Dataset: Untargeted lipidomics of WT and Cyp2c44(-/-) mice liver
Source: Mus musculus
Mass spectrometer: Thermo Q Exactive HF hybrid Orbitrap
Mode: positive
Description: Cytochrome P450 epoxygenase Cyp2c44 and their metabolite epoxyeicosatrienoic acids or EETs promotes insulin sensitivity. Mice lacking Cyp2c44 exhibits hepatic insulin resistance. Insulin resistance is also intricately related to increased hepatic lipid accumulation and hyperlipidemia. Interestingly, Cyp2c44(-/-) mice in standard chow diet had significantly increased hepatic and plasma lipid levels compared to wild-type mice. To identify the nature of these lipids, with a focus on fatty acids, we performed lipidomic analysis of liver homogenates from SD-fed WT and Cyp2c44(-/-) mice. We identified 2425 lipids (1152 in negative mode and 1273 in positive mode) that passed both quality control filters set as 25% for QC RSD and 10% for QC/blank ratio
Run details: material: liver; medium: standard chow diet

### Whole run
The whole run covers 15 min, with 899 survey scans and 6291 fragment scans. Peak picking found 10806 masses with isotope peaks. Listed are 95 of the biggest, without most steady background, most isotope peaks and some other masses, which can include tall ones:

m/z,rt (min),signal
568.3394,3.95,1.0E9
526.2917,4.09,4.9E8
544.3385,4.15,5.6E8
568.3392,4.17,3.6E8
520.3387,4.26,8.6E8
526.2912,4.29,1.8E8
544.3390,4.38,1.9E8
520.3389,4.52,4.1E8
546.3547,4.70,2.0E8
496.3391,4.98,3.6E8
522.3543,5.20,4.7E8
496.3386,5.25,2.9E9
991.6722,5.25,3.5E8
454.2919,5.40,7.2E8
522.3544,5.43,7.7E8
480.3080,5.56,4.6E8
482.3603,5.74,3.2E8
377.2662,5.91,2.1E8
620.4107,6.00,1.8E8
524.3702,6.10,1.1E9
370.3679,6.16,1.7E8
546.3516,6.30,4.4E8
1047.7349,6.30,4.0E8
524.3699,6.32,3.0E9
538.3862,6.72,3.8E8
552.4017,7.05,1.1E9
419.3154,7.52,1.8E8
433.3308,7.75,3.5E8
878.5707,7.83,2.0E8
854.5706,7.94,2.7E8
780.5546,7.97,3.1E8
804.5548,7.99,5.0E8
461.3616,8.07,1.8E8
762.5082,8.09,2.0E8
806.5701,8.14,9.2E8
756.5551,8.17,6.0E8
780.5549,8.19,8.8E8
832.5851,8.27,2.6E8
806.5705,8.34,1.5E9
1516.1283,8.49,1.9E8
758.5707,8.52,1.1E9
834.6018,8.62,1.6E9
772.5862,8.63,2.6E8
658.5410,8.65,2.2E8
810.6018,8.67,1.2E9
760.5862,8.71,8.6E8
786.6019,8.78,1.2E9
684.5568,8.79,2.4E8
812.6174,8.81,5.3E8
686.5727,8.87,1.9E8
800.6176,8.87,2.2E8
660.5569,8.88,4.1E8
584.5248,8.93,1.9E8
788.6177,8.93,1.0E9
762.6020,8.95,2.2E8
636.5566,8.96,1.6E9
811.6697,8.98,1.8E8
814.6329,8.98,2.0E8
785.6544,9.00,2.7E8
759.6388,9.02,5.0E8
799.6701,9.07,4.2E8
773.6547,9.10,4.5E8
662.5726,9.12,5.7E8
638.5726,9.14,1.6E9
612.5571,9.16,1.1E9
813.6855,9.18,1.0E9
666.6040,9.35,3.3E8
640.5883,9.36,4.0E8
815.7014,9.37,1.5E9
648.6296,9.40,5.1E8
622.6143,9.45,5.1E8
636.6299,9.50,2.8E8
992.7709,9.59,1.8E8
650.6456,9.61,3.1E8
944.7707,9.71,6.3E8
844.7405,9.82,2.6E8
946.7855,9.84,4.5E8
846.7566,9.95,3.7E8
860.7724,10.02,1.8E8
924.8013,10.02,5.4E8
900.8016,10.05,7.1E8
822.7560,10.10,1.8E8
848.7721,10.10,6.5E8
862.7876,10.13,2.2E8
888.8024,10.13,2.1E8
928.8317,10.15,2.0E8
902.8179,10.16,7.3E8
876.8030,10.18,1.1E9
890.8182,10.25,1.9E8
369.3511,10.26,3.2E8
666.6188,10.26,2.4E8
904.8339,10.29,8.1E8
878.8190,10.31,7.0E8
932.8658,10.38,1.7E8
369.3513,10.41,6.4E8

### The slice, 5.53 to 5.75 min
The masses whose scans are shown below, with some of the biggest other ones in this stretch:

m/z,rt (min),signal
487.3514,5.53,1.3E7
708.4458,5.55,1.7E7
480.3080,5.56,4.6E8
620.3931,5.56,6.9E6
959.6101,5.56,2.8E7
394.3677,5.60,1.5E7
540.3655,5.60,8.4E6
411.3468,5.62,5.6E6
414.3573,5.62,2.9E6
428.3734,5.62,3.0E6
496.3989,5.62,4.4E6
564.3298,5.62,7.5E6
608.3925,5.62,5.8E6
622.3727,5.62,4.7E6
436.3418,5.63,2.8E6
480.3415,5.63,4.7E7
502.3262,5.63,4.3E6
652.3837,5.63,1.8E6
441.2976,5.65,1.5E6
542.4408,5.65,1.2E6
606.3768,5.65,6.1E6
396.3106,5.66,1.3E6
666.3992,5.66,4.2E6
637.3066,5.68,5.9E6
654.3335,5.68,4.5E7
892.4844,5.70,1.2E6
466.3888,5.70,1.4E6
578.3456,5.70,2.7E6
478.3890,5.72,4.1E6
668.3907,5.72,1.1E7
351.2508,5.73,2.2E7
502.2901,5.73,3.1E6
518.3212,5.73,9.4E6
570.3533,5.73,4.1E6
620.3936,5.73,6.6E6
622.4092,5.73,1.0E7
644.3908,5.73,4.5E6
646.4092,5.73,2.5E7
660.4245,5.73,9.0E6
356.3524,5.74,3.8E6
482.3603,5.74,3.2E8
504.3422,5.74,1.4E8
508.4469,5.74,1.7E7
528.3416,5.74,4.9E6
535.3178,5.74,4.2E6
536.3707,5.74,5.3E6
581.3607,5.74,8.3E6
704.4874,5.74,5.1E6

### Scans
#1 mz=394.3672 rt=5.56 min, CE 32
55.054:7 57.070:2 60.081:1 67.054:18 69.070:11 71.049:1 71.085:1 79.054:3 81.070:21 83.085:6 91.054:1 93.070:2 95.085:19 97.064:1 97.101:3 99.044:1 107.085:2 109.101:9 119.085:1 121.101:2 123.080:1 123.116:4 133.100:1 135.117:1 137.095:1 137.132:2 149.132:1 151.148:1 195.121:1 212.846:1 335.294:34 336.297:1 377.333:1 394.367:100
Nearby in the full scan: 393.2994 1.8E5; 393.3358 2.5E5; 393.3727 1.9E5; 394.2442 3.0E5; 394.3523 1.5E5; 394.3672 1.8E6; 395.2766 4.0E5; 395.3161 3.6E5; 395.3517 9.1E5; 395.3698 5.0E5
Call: C25H48NO2+; most likely C25H48NO2 as [M]+. No structure assigned. (p = 0.92).
Fragment ions:
55.054 C4H7+
57.070 C4H9+
60.081 C3H10N+
67.054 C5H7+
69.070 C5H9+
79.054 C6H7+
81.070 C6H9+
83.085 C6H11+
93.070 C7H9+
95.085 C7H11+
97.064 C6H9O+
97.101 C7H13+
107.085 C8H11+
109.101 C8H13+
137.132 C10H17+
151.148 C11H19+
335.294 C22H39O2+ (C3H9N lost)
394.367 C25H48NO2+ (precursor)

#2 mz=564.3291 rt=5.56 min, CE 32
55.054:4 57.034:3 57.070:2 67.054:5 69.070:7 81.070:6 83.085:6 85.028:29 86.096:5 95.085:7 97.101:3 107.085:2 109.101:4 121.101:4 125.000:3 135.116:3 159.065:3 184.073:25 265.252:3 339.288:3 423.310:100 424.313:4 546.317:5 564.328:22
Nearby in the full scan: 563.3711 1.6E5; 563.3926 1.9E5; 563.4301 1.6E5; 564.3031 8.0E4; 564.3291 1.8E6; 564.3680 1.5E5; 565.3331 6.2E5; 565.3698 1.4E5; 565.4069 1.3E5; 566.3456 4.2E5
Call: Composition C27H51NO9P+; not identified further. (p = 0.98).
Fragment ions:
67.054 C5H7+
69.070 C5H9+
81.070 C6H9+
83.085 C6H11+
85.028 C4H5O2+
86.096 C5H12N+
95.085 C7H11+
109.101 C8H13+
184.073 C5H15NO4P+
423.310 C25H43O5+
546.317 C27H49NO8P+ (H2O lost)
564.328 C27H51NO9P+ (precursor)

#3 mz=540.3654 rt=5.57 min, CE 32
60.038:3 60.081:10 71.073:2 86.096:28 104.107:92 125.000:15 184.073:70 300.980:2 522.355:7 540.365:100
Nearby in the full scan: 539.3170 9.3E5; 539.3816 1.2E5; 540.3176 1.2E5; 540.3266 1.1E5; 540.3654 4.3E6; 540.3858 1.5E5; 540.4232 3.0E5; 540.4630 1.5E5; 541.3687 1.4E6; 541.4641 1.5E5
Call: C26H55NO8P+; most likely C26H54NO8P as [M+H]+. No structure assigned. (p = 0.95). Likely class: Glycerophospholipids.
Fragment ions:
60.081 C3H10N+
86.096 C5H12N+
104.107 C5H14NO+
125.000 C2H6O4P+
184.073 C5H15NO4P+
522.355 C26H53NO7P+ (H2O lost)
540.365 C26H55NO8P+ (precursor)

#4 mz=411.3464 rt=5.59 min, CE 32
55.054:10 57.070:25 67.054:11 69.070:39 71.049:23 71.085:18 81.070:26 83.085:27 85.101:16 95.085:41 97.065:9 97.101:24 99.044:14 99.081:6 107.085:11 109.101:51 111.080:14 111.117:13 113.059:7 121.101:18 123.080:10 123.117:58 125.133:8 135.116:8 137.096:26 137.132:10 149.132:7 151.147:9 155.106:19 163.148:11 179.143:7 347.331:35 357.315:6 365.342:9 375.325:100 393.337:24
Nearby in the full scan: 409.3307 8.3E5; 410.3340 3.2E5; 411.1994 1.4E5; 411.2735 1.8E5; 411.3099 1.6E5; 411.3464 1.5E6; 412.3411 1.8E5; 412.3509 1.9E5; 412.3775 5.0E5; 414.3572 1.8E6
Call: Best ion formula, uncertain: C25H47O4+. (p = 0.82).
Fragment ions:
55.054 C4H7+
57.070 C4H9+
67.054 C5H7+
69.070 C5H9+
71.049 C4H7O+
71.085 C5H11+
81.070 C6H9+
83.085 C6H11+
85.101 C6H13+
95.085 C7H11+
97.065 C6H9O+
97.101 C7H13+
99.044 C5H7O2+
99.081 C6H11O+
107.085 C8H11+
109.101 C8H13+
111.080 C7H11O+
111.117 C8H15+
113.059 C6H9O2+
125.133 C9H17+
135.116 C10H15+
137.096 C9H13O+
137.132 C10H17+
149.132 C11H17+
151.147 C11H19+
155.106 C9H15O2+
163.148 C12H19+
179.143 C12H19O+
347.331 C24H43O+ (CH2O2 + H2O lost)
357.315 C25H41O+ (3 H2O lost)
365.342 C24H45O2+ (CH2O2 lost)
375.325 C25H43O2+ (2 H2O lost)
393.337 C25H45O3+ (H2O lost)

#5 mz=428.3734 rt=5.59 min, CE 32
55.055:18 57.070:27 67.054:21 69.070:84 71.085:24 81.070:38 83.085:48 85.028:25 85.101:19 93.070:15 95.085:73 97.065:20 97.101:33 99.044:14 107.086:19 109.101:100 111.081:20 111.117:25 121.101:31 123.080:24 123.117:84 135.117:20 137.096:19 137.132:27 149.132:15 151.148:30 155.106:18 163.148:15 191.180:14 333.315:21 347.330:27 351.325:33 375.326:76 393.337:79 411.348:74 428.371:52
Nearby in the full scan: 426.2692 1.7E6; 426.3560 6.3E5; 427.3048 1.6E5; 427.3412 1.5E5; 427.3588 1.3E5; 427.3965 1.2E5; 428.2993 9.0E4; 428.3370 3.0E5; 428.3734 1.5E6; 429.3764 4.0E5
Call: C25H50NO4+; most likely C25H46O4 as [M+NH4]+. No structure assigned. (p = 0.96).
Ranked candidates for C25H46O4 [M+NH4]+:
CCCCCCCCCCCCCCCCCC1(C)CC2(C)OC(=O)CC2OO1 (in silico) (0.09)
CCC1OC(=O)C(C)C(C)C(C)C(C)C(C)(C)CC(C)C(=O)C(C)C(O)C1(C)C (0.04)
none of these (0.87)
Fragment ions:
55.055 C4H7+
57.070 C4H9+
67.054 C5H7+
69.070 C5H9+
71.085 C5H11+
81.070 C6H9+
83.085 C6H11+
85.028 C4H5O2+
85.101 C6H13+
93.070 C7H9+
95.085 C7H11+
97.065 C6H9O+
97.101 C7H13+
99.044 C5H7O2+
107.086 C8H11+
109.101 C8H13+
111.081 C7H11O+
111.117 C8H15+
135.117 C10H15+
137.096 C9H13O+
137.132 C10H17+
149.132 C11H17+
151.148 C11H19+
155.106 C9H15O2+
163.148 C12H19+
191.180 C14H23+
333.315 C23H41O+
347.330 C24H43O+
351.325 C23H43O2+ (C2H7NO2 lost)
375.326 C25H43O2+ (2 H2O + NH3 lost)
393.337 C25H45O3+ (H2O + NH3 lost)
411.348 C25H47O4+ (NH3 lost)
428.371 C25H50NO4+ (precursor)

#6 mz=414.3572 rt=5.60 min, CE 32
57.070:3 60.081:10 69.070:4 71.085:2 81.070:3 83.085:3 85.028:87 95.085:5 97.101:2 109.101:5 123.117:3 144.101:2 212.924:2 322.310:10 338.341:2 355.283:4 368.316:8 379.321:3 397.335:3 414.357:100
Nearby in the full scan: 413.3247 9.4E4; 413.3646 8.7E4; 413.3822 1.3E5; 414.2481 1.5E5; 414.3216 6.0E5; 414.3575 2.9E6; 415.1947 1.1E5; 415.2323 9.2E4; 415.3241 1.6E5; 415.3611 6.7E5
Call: Fragments are those of a acylcarnitine. Mass fits CAR 17:0, C24H47NO4, as [M+H]+.
Fragment ions:
60.081 C3H10N+
69.070 C5H9+
85.028 C4H5O2+
95.085 C7H11+
109.101 C8H13+
322.310 C21H40NO+ (C3H8O3 lost)
355.283 C21H39O4+ (C3H9N lost)
368.316 C22H42NO3+ (C2H6O lost)
414.357 C24H48NO4+ (precursor)

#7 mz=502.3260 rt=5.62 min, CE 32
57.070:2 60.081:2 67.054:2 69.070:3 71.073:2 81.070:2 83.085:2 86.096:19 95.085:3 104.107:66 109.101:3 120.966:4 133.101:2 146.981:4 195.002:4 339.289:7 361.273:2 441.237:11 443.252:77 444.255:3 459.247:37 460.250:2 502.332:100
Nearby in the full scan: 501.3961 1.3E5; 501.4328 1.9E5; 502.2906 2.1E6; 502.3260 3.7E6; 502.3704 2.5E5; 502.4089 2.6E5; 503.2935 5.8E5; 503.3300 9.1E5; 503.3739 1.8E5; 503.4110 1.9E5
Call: Mass differences fit C3H9N to 443.252. Fragments with one fitting formula: 104.107 C5H14NO+, 86.096 C5H12N+.

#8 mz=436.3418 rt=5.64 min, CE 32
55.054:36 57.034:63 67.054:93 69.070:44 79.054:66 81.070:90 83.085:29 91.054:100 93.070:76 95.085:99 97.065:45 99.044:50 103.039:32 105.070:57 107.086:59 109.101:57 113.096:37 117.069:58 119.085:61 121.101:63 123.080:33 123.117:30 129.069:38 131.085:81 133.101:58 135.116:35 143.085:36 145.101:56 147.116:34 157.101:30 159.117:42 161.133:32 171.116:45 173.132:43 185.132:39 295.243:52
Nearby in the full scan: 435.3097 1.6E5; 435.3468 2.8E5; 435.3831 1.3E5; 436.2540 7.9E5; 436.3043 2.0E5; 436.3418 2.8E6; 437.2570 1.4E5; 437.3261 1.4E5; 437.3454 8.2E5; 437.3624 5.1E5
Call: Composition C26H46NO4+; not identified further. (p = 0.99).
Fragment ions:
55.054 C4H7+
57.034 C3H5O+
67.054 C5H7+
69.070 C5H9+
79.054 C6H7+
81.070 C6H9+
83.085 C6H11+
91.054 C7H7+
93.070 C7H9+
95.085 C7H11+
97.065 C6H9O+
99.044 C5H7O2+
103.039 C4H7O3+
105.070 C8H9+
107.086 C8H11+
109.101 C8H13+
113.096 C7H13O+
117.069 C9H9+
119.085 C9H11+
129.069 C10H9+
131.085 C10H11+
133.101 C10H13+
135.116 C10H15+
143.085 C11H11+
145.101 C11H13+
147.116 C11H15+
157.101 C12H13+
159.117 C12H15+
161.133 C12H17+
171.116 C13H15+
173.132 C13H17+
185.132 C14H17+

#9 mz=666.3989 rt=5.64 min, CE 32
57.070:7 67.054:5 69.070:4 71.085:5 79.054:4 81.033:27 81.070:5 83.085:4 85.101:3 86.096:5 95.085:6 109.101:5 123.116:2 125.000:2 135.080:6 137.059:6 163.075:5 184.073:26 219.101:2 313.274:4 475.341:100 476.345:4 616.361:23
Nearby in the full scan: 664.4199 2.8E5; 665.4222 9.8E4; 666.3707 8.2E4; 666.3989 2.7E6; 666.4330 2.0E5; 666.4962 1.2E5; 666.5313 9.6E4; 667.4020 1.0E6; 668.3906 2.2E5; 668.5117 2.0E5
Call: Best ion formula, uncertain: C32H61NO11P+. The call may need more than this one scan. (p = 0.63).
Fragment ions:
57.070 C4H9+
67.054 C5H7+
71.085 C5H11+
81.033 C5H5O+
81.070 C6H9+
83.085 C6H11+
86.096 C5H12N+
95.085 C7H11+
109.101 C8H13+
135.080 C9H11O+
137.059 C8H9O2+
163.075 C10H11O2+
184.073 C5H15NO4P+
475.341 C29H47O5+
616.361 C31H55NO9P+

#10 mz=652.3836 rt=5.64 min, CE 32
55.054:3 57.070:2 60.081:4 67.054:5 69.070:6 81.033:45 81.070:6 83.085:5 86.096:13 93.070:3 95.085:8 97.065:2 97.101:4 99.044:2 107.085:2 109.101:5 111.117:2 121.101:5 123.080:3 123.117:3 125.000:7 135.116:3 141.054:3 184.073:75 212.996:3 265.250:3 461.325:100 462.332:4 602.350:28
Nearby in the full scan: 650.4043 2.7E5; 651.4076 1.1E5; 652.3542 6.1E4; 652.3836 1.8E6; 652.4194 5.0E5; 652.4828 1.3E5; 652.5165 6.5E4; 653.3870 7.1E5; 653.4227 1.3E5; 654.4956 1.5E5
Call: Ranked ion formulas (unconfirmed): C31H59NO11P+ 0.23; C38H54NO8+ 0.17. Fragments with one fitting formula: 109.101 C8H13+, 95.085 C7H11+, 86.096 C5H12N+, 81.070 C6H9+, 69.070 C5H9+, 67.054 C5H7+.

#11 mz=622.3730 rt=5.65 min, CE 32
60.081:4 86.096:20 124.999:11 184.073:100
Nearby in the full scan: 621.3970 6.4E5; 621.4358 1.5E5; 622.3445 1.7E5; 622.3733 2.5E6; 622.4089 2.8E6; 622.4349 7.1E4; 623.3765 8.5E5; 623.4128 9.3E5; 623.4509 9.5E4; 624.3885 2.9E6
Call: Composition C30H57NO10P+; not identified further. (p = 0.97).
Fragment ions:
86.096 C5H12N+
124.999 C2H6O4P+
184.073 C5H15NO4P+

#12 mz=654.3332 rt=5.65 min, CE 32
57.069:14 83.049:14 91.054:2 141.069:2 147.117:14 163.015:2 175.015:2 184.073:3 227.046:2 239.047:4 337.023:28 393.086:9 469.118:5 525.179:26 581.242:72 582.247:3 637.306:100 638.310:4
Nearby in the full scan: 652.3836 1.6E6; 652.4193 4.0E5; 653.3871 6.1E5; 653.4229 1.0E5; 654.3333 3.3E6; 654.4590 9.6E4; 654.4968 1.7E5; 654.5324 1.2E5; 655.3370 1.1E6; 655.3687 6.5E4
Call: [M+NH4]+ of C33H50O8P2; best candidate, uncertain: CC(C)(C)c1ccc(OP2(=O)OCC3(CO2)COP(=O)(Oc2ccc(C(C)(C)C)cc2C(C)(C)C)OC3)c(C(C)(C)C)c1. (p = 0.65). Likely class: Organic phosphoric acids and derivatives.
Ranked candidates for C33H50O8P2 [M+NH4]+:
CC(C)(C)c1ccc(OP2(=O)OCC3(CO2)COP(=O)(Oc2ccc(C(C)(C)C)cc2C(C)(C)C)OC3)c(C(C)(C)C)c1 (0.65)
none of these (0.35)
Fragment ions:
57.069 C4H9+
83.049 C5H7O+
147.117 C11H15+
337.023 C11H15O8P2+
393.086 C15H23O8P2+
469.118 C21H27O8P2+
525.179 C25H35O8P2+
581.242 C29H43O8P2+ (C4H11N lost)
637.306 C33H51O8P2+ (NH3 lost)

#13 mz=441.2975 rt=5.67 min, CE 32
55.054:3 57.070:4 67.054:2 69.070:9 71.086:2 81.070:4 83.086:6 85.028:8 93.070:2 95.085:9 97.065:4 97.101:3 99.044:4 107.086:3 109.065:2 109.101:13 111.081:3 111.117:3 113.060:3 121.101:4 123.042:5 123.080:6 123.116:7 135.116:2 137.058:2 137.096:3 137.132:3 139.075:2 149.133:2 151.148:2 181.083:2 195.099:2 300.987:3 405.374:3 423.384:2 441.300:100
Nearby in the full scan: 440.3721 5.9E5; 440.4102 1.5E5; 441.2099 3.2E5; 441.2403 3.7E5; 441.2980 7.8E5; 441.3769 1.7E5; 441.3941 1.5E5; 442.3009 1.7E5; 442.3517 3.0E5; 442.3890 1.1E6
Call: A weak lead: MG 23:5, C26H42O4, [M+Na]+. This ion alone may not settle the call. (p = 0.59) The spectrum may be mixed.
Fragment ions:
55.054 C4H7+
57.070 C4H9+
67.054 C5H7+
69.070 C5H9+
71.086 C5H11+
81.070 C6H9+
83.086 C6H11+
85.028 C4H5O2+
93.070 C7H9+
95.085 C7H11+
97.065 C6H9O+
97.101 C7H13+
99.044 C5H7O2+
107.086 C8H11+
109.065 C7H9O+
109.101 C8H13+
111.081 C7H11O+
111.117 C8H15+
113.060 C6H9O2+
123.042 C5H8NaO2+
135.116 C10H15+
137.058 C6H10NaO2+
137.096 C9H13O+
137.132 C10H17+
139.075 C8H11O2+
149.133 C11H17+
151.148 C11H19+
181.083 C8H14NaO3+
195.099 C9H16NaO3+
441.300 C26H42NaO4+ (precursor)

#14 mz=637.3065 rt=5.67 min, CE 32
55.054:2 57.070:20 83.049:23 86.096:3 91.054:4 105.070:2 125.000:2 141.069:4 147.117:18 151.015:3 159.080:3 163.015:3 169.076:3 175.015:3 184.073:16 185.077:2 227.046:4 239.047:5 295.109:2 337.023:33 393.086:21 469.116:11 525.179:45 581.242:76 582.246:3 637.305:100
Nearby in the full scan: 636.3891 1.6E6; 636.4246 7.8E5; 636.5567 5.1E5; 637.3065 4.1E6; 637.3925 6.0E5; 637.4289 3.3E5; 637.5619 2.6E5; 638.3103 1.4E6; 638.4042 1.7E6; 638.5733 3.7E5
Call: Comes out with scan 12, and together they fit one molecule, C33H50O8P2, as [M+NH4]+ there and [M+H]+ here. That would make the ion C33H51O8P2+.
Fragment ions:
57.070 C4H9+
83.049 C5H7O+
91.054 C7H7+
141.069 C11H9+
147.117 C11H15+
151.015 C4H8O4P+
163.015 C5H8O4P+
175.015 C6H8O4P+
227.046 C10H12O4P+
239.047 C11H12O4P+
337.023 C11H15O8P2+
393.086 C15H23O8P2+
469.116 C21H27O8P2+
525.179 C25H35O8P2+
581.242 C29H43O8P2+ (C4H8 lost)
637.305 C33H51O8P2+ (precursor)

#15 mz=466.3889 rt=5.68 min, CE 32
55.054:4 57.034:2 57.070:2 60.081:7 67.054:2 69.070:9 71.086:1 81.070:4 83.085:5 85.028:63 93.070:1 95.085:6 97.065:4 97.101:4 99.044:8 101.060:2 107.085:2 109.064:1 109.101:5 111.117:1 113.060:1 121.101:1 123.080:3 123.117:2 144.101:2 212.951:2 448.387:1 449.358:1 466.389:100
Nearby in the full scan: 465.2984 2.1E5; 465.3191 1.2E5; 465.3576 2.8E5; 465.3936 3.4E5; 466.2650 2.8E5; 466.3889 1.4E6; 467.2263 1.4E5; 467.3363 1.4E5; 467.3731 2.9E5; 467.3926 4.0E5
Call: C28H52NO4+; most likely C28H51NO4 as [M+H]+. No structure assigned. (p = 0.89). Likely class: Fatty Acyls.
Fragment ions:
55.054 C4H7+
60.081 C3H10N+
69.070 C5H9+
81.070 C6H9+
83.085 C6H11+
85.028 C4H5O2+
95.085 C7H11+
97.065 C6H9O+
97.101 C7H13+
99.044 C5H7O2+
109.101 C8H13+
466.389 C28H52NO4+ (precursor)

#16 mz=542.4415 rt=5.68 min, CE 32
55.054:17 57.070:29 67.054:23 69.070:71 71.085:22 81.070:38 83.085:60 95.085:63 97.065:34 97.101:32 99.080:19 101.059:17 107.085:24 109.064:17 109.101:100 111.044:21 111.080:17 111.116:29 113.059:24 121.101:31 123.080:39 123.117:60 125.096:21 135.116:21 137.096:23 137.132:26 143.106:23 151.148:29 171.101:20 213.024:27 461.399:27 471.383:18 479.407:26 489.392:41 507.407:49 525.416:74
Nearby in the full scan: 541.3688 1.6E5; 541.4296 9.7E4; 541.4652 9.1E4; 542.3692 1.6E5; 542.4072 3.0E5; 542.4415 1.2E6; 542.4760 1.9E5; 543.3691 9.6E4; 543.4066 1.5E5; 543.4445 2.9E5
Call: Best ion formula, uncertain: C31H60NO6+. (p = 0.55).
Fragment ions:
55.054 C4H7+
57.070 C4H9+
67.054 C5H7+
69.070 C5H9+
71.085 C5H11+
81.070 C6H9+
83.085 C6H11+
95.085 C7H11+
97.065 C6H9O+
97.101 C7H13+
99.080 C6H11O+
101.059 C5H9O2+
107.085 C8H11+
109.064 C7H9O+
109.101 C8H13+
111.044 C6H7O2+
111.080 C7H11O+
111.116 C8H15+
113.059 C6H9O2+
125.096 C8H13O+
135.116 C10H15+
137.096 C9H13O+
137.132 C10H17+
143.106 C8H15O2+
151.148 C11H19+
171.101 C9H15O3+
461.399 C30H53O3+
471.383 C31H51O3+
479.407 C30H55O4+ (CH5NO2 lost)
489.392 C31H53O4+ (2 H2O + NH3 lost)
525.416 C31H57O6+ (NH3 lost)

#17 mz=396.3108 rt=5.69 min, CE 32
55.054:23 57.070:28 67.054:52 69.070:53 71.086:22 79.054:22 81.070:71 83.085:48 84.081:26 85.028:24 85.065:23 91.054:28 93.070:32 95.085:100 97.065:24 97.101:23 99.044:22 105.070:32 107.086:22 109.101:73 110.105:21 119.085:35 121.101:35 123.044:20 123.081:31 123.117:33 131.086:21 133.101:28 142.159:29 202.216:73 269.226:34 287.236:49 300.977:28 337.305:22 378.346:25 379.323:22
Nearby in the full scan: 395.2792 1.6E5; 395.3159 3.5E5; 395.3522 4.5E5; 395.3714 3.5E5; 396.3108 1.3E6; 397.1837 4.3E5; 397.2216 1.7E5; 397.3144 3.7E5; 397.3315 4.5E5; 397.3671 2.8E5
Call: Composition C23H42NO4+; not identified further. (p = 1.00).
Fragment ions:
55.054 C4H7+
57.070 C4H9+
67.054 C5H7+
69.070 C5H9+
71.086 C5H11+
79.054 C6H7+
81.070 C6H9+
83.085 C6H11+
85.028 C4H5O2+
85.065 C5H9O+
91.054 C7H7+
93.070 C7H9+
95.085 C7H11+
97.065 C6H9O+
97.101 C7H13+
99.044 C5H7O2+
105.070 C8H9+
107.086 C8H11+
109.101 C8H13+
119.085 C9H11+
123.044 C7H7O2+
131.086 C10H11+
133.101 C10H13+
202.216 C12H28NO+
269.226 C20H29+
287.236 C20H31O+

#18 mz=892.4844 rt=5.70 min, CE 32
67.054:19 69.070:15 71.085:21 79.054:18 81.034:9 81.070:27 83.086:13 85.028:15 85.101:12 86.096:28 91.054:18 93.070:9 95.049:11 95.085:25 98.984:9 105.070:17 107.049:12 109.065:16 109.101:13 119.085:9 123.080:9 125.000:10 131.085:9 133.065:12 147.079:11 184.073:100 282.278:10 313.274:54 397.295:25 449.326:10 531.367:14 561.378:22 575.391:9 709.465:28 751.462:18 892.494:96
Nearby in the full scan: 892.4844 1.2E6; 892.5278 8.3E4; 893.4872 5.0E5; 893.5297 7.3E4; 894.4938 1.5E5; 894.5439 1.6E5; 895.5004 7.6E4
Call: Mass differences fit C2H8NO4P to 751.462. Fragments with one fitting formula: 131.085 C10H11+, 119.085 C9H11+, 109.101 C8H13+, 105.070 C8H9+, 95.085 C7H11+, 93.070 C7H9+, 91.054 C7H7+, 86.096 C5H12N+, 85.101 C6H13+, 85.028 C4H5O2+, 83.086 C6H11+, 81.070 C6H9+, 81.034 C5H5O+, 79.054 C6H7+, 71.085 C5H11+, 69.070 C5H9+, 67.054 C5H7+.

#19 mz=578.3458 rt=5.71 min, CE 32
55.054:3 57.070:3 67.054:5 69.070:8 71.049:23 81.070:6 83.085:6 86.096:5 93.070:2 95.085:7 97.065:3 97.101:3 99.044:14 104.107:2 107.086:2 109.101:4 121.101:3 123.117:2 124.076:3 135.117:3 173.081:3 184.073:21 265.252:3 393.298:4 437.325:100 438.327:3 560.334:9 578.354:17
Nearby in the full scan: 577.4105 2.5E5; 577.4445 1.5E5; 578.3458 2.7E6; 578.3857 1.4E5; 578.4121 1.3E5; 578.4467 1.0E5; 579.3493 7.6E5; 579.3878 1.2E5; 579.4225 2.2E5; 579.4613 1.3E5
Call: Composition C28H53NO9P+; not identified further. (p = 0.96). Likely class: Glycerophospholipids.
Fragment ions:
67.054 C5H7+
69.070 C5H9+
71.049 C4H7O+
81.070 C6H9+
83.085 C6H11+
86.096 C5H12N+
95.085 C7H11+
99.044 C5H7O2+
184.073 C5H15NO4P+
437.325 C26H45O5+
560.334 C28H51NO8P+ (H2O lost)

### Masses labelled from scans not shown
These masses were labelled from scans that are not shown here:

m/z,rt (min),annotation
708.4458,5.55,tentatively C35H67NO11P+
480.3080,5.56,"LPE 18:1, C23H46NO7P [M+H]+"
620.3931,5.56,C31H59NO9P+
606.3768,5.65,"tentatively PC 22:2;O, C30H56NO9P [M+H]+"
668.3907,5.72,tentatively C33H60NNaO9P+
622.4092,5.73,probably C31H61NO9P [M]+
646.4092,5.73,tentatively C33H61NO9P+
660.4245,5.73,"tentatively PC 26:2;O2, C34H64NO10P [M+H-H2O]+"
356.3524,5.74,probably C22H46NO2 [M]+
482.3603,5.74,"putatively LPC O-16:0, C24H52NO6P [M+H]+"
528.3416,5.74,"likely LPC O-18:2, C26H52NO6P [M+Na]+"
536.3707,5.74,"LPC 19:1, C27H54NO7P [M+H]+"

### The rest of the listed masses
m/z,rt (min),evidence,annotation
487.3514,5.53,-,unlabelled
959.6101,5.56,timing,probably [2M+H]+ of the molecule that gives 480.3080 (LPE 18:1)
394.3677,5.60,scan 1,probably C25H48NO2 [M]+
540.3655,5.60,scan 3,probably C26H54NO8P [M+H]+
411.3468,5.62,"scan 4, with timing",probably [M+H]+ of the molecule that gives 428.3734 (C25H46O4)
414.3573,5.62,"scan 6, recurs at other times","CAR 17:0, C24H47NO4 [M+H]+ (perhaps background, or a peak's tail)"
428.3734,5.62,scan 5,probably C25H46O4 [M+NH4]+
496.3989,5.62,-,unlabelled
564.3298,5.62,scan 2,C27H51NO9P+
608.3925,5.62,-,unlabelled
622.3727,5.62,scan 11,C30H57NO10P+
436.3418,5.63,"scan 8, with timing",probably [M+NH4]+ of the molecule that gives 441.2976 (tentatively MG 23:5)
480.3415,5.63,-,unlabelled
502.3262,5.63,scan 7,unlabelled
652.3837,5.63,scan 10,unlabelled
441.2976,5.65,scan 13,"tentatively MG 23:5, C26H42O4 [M+Na]+ (the spectrum may be mixed)"
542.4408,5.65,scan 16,tentatively C31H60NO6+
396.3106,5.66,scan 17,C23H42NO4+
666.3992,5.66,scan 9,tentatively C32H61NO11P+
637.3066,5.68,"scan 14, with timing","probably [M+H]+ of the molecule that gives 654.3335 (C33H50O8P2), usually a lab contaminant"
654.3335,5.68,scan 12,"tentatively CC(C)(C)c1ccc(OP2(=O)OCC3(CO2)COP(=O)(Oc2ccc(C(C)(C)C)cc2C(C)(C)C)OC3)c(C(C)(C)C)c1, C33H50O8P2 [M+NH4]+, usually a lab contaminant"
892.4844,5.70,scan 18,unlabelled
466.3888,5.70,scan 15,probably C28H51NO4 [M+H]+
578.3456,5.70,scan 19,C28H53NO9P+
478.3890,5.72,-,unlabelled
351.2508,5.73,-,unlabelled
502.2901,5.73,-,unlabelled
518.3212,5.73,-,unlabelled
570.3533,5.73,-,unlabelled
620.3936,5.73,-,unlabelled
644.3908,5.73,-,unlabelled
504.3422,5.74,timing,probably [M+Na]+ of the molecule that gives 482.3603 (putatively LPC O-16:0)
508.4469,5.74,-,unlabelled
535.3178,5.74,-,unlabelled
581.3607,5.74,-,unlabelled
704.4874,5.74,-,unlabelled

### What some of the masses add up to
- At 5.56 min, 2 masses probably come from one molecule, LPE 18:1 (C23H46NO7P): 480.3080 [M+H]+ and 959.6101 [2M+H]+.
- At 5.62 min, 2 masses probably come from one molecule, C25H46O4: 428.3734 [M+NH4]+ and 411.3468 [M+H]+.
- At 5.65 min, 2 masses probably come from one molecule, tentatively MG 23:5 (C26H42O4): 441.2976 [M+Na]+ and 436.3418 [M+NH4]+.
- At 5.68 min, 2 masses probably come from one molecule, tentatively CC(C)(C)c1ccc(OP2(=O)OCC3(CO2)COP(=O)(Oc2ccc(C(C)(C)C)cc2C(C)(C)C)OC3)c(C(C)(C)C)c1 (C33H50O8P2), usually a lab contaminant: 654.3335 [M+NH4]+ and 637.3066 [M+H]+.
- At 5.74 min, 2 masses probably come from one molecule, putatively LPC O-16:0 (C24H52NO6P): 482.3603 [M+H]+ and 504.3422 [M+Na]+.